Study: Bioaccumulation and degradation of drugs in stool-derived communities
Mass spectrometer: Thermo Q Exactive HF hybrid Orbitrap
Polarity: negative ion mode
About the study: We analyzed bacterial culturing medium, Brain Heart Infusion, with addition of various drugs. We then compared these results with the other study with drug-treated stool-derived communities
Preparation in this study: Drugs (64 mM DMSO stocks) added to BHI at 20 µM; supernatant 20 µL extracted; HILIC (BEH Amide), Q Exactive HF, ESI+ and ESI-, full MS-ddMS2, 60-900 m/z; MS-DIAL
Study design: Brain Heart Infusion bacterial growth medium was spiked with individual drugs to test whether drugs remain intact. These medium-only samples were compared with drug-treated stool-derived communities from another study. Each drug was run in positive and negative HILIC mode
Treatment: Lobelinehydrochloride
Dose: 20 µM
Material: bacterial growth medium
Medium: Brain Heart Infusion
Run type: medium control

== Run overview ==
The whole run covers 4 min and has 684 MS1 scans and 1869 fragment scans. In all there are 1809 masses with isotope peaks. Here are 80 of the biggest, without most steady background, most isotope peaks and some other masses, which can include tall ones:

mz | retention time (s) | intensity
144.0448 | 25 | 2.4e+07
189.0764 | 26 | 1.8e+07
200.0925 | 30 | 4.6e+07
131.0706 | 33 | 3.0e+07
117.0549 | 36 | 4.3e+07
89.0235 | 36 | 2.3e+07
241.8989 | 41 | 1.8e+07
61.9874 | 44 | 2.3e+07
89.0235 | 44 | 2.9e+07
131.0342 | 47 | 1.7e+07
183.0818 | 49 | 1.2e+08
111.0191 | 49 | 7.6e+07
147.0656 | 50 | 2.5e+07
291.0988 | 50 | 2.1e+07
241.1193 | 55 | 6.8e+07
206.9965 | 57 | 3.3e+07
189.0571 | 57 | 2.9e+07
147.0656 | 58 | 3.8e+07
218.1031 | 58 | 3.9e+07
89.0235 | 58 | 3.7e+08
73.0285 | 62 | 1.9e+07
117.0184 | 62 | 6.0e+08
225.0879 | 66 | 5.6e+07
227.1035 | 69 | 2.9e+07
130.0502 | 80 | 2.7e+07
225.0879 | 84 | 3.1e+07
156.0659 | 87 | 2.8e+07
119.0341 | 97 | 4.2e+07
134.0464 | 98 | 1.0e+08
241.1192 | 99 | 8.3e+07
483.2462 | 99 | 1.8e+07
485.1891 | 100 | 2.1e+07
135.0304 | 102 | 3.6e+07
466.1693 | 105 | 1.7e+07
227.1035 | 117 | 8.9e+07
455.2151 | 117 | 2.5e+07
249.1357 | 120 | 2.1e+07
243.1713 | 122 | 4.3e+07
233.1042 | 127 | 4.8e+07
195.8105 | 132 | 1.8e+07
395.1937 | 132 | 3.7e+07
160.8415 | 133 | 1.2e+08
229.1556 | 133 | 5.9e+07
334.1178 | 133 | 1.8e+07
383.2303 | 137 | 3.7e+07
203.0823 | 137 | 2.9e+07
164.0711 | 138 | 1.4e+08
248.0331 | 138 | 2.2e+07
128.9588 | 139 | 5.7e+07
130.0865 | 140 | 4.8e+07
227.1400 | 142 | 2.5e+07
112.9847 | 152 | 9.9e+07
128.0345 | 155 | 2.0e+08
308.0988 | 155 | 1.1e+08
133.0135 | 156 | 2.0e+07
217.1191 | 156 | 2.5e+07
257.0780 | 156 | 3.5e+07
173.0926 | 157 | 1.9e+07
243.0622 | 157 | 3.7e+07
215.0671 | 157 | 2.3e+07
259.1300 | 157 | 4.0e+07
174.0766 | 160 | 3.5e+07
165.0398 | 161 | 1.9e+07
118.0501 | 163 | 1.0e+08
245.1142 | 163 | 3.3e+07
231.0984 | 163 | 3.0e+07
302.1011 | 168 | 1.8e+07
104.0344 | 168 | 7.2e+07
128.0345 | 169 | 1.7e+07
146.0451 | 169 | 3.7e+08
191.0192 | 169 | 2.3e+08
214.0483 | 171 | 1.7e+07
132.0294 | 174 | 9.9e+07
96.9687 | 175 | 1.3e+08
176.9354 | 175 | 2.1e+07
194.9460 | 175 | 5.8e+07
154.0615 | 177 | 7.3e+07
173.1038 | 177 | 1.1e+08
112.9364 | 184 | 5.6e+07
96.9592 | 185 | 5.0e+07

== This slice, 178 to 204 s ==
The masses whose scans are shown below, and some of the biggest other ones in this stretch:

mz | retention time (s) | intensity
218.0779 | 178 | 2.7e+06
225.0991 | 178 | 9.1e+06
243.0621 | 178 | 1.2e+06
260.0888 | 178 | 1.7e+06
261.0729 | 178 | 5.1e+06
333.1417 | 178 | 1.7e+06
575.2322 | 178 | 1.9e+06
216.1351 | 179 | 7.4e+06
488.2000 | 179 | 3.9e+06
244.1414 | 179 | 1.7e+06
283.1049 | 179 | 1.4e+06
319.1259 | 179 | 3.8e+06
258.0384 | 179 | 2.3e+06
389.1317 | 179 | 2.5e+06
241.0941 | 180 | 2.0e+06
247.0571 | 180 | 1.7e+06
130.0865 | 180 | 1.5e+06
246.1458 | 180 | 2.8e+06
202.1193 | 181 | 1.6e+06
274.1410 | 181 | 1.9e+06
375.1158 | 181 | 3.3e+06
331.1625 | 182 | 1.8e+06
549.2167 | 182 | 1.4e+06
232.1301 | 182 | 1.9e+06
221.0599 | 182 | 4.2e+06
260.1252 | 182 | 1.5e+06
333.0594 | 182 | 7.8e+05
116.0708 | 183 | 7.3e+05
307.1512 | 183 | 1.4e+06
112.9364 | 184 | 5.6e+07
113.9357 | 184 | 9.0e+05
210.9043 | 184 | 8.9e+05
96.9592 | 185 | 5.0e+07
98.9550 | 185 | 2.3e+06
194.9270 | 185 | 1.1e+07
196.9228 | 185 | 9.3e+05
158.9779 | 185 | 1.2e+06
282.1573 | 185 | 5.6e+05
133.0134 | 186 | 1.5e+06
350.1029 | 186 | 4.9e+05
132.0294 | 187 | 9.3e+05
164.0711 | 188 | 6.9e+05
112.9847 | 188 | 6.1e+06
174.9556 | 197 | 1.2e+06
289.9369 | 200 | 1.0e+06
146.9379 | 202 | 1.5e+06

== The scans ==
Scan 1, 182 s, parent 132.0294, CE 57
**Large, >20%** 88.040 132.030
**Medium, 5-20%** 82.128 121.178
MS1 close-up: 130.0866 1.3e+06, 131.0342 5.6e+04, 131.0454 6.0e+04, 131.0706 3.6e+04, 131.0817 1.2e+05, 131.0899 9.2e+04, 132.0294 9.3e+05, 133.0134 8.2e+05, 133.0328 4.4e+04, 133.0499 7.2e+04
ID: Tentatively Aspartic acid, NC(CC(=O)O)C(=O)O (C4H7NO4, [M-H]-). Likely class: Carboxylic acids and derivatives. A better scan would help confirm this.
Chance of each structure for C4H7NO4 [M-H]-:
  Aspartic acid, NC(CC(=O)O)C(=O)O: 59%
  not listed: 41%
Peaks:
  m/z 132.030 C4H6NO4- precursor
  m/z 88.040 C3H6NO2- loss of CO2

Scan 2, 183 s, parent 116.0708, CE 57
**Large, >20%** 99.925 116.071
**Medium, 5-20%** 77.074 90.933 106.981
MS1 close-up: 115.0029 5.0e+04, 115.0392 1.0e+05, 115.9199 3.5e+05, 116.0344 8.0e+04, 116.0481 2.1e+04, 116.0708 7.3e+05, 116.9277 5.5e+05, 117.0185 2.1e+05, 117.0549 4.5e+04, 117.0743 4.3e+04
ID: Ion formula probably C5H10NO2-. May be an in-source fragment.

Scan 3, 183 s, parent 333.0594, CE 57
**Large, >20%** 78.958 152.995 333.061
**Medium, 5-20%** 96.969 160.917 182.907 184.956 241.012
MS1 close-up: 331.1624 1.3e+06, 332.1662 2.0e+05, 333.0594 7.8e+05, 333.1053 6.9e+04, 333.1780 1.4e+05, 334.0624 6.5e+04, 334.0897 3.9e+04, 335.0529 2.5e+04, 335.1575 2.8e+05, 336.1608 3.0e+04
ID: Ranked ion formulas (unconfirmed): C9H18O11P- 0.78. The first would be C9H19O11P as [M-H]-. Under C9H18O11P-: fragment formulas: 241.012 C6H10O8P-, 152.995 C3H6O5P-, 96.969 H2O4P-, 78.958 O3P-. Losses from the precursor: C6H12O6 to 152.995.

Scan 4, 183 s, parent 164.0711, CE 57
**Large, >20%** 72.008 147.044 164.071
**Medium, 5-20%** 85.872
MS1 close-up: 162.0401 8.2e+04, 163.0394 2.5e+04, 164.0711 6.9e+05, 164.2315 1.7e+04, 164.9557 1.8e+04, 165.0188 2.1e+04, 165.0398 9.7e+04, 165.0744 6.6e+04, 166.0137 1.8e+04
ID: C9H10NO2-; most likely C9H11NO2 as [M-H]-. No structure assigned.
Chance of each structure for C9H11NO2 [M-H]-:
  Phenylalanine, NC(Cc1ccccc1)C(=O)O: 30%
  not listed: 70%
Peaks:
  m/z 164.071 C9H10NO2- precursor
  m/z 147.044 C9H7O2- loss of NH3
  m/z 72.008 C2H2NO2- loss of C7H8

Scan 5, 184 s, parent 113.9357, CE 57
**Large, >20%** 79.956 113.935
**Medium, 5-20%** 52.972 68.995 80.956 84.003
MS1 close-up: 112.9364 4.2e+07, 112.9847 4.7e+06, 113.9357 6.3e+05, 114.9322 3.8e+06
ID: Reads as inorganic or metal-containing ion.

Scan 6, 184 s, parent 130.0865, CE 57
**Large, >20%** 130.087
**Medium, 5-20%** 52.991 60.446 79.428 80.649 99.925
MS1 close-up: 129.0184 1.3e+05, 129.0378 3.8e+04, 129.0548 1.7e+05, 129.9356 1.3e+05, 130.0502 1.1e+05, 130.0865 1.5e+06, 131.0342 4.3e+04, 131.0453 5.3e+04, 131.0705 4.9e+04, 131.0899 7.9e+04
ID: Ion formula probably C6H12NO2-. A better scan would help confirm this.

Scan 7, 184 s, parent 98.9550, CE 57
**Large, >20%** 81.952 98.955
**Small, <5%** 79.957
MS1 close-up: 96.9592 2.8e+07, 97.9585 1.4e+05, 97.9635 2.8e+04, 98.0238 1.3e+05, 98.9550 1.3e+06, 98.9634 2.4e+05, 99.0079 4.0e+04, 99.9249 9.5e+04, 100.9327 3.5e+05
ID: Reads as inorganic or metal-containing ion. A better scan would help confirm this.

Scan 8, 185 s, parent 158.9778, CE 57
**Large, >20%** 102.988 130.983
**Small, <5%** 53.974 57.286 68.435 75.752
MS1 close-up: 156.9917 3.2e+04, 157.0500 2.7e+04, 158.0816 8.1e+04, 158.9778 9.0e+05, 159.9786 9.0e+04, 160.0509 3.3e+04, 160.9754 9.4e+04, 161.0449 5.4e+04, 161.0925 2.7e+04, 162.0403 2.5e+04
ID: Probably not a sample metabolite as such: magnesium adduct ion, MgC3H3O6-. A better scan would help confirm this.

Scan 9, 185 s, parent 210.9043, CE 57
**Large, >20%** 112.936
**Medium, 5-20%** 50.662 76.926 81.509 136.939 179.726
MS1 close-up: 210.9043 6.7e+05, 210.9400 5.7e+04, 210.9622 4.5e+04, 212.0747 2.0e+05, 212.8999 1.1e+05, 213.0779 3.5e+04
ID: Reads as inorganic or metal-containing ion. A better scan would help confirm this.

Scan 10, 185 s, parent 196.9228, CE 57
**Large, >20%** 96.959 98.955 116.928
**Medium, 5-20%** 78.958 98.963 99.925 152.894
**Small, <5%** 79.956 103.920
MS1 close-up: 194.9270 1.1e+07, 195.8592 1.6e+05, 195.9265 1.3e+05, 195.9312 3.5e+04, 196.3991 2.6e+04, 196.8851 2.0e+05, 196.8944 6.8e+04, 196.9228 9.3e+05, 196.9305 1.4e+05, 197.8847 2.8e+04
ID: Reads as inorganic or metal-containing ion.

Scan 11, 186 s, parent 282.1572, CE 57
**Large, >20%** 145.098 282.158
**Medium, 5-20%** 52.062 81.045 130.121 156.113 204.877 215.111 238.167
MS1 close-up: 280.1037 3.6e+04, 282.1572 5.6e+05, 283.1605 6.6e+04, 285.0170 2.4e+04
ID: C12H20N5O3-; most likely C12H21N5O3 as [M-H]-. No structure assigned.
Chance of each structure for C12H21N5O3 [M-H]-:
  Histidinyl-Lysine, NCCCCC(NC(=O)C(N)Cc1c[nH]cn1)C(=O)O: 46%
  lysylhistidine, NCCCCC(N)C(=O)NC(Cc1cnc[nH]1)C(=O)O: 10%
  not listed: 44%
Peaks:
  m/z 282.158 C12H20N5O3- precursor
  m/z 238.167 C11H20N5O- loss of CO2
  m/z 156.113 C7H14N3O-
  m/z 145.098 C6H13N2O2-
  m/z 81.045 C4H5N2-

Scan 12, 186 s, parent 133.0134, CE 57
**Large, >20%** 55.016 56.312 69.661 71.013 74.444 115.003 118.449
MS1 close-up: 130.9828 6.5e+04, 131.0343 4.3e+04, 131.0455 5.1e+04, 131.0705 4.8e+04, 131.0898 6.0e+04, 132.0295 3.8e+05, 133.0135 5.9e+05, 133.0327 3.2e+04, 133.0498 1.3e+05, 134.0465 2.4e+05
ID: Ion formula C4H5O5-; adduct and structure open.
Peaks:
  m/z 115.003 C4H3O4- loss of H2O
  m/z 71.013 C3H3O2- loss of CH2O3

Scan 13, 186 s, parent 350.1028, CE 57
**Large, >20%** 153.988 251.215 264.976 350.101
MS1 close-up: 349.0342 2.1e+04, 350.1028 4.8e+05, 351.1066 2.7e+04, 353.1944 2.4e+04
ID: Ion formula probably C20H16NO5-. A better scan would help confirm this. Much of the strong signal is not assigned to this ion.

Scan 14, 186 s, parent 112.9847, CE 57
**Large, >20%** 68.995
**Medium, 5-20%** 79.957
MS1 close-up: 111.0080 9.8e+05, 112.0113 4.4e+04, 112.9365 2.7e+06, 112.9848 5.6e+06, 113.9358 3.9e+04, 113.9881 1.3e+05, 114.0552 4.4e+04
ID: [M-H]- of C2HF3O2, probably Trifluoroacetic acid, O=C(O)C(F)(F)F. Likely class: Carboxylic acids and derivatives.
Chance of each structure for C2HF3O2 [M-H]-:
  Trifluoroacetic acid, O=C(O)C(F)(F)F: 80%
  not listed: 20%
Peaks:
  m/z 68.995 CF3- loss of CO2

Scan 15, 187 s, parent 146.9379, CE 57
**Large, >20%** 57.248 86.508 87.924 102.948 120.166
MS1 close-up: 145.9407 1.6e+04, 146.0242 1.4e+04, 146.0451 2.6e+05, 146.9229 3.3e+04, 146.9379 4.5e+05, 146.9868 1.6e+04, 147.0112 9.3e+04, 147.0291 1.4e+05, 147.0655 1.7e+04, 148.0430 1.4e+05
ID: Probably not a sample metabolite as such: iron adduct ion, FeC2H3O4-.

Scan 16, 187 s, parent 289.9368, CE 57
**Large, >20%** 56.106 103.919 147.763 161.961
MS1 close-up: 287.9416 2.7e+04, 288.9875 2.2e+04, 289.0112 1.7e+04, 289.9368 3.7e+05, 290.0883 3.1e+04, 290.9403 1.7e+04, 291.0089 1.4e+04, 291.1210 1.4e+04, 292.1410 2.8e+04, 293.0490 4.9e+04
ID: Reads as inorganic or metal-containing ion. A better scan would help confirm this.

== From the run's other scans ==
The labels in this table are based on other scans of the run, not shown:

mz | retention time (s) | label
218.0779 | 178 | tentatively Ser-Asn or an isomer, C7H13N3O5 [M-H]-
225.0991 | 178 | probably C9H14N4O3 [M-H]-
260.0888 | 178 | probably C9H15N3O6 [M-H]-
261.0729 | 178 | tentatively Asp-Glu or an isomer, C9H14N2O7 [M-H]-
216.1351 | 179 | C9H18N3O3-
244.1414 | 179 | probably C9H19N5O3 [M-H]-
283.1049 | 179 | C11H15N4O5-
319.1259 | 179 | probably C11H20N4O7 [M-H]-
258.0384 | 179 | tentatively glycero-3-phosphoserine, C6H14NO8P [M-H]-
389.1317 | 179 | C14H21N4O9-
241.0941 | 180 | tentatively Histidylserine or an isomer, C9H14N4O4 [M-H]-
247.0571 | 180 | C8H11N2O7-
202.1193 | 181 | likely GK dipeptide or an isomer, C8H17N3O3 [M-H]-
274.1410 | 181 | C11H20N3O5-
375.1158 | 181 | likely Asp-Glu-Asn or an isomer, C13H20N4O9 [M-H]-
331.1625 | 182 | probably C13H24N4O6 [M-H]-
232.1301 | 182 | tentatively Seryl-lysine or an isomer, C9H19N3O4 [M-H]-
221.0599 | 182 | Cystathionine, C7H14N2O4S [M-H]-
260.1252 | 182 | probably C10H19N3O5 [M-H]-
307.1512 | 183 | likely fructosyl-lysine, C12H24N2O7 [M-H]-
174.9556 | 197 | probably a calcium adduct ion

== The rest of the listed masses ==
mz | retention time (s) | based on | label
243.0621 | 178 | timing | probably [M-H-H2O]- of the molecule that gives 261.0729 (tentatively Asp-Glu or an isomer)
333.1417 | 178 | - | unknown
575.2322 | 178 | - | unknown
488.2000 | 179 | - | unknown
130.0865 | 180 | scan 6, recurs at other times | tentatively C6H12NO2- (perhaps background, or a peak's tail)
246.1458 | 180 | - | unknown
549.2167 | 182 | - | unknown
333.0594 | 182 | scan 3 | unknown
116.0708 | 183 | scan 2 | tentatively C5H10NO2-
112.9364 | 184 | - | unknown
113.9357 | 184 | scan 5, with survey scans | probably an isotope peak of 112.9364
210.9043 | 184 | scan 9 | probably an inorganic or metal-containing ion
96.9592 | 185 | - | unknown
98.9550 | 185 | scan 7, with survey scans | probably an isotope peak of 96.9592
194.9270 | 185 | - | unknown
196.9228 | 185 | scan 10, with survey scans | probably an isotope peak of 194.9270
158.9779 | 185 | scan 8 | probably a magnesium adduct ion
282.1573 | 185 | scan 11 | probably C12H21N5O3 [M-H]-
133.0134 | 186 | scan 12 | C4H5O5-
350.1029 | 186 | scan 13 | tentatively C20H16NO5- (the spectrum may be mixed)
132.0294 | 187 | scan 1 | tentatively Aspartic acid, C4H7NO4 [M-H]-
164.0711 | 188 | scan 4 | probably C9H11NO2 [M-H]-
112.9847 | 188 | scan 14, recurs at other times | likely Trifluoroacetic acid, C2HF3O2 [M-H]-, usually a lab contaminant (perhaps background, or a peak's tail)
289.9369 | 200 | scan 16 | probably an inorganic or metal-containing ion
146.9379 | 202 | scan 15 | probably an iron adduct ion

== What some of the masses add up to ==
- At 178 s, 2 masses probably come from one molecule, tentatively Asp-Glu or an isomer (C9H14N2O7): 261.0729 [M-H]- and 243.0621 [M-H-H2O]-.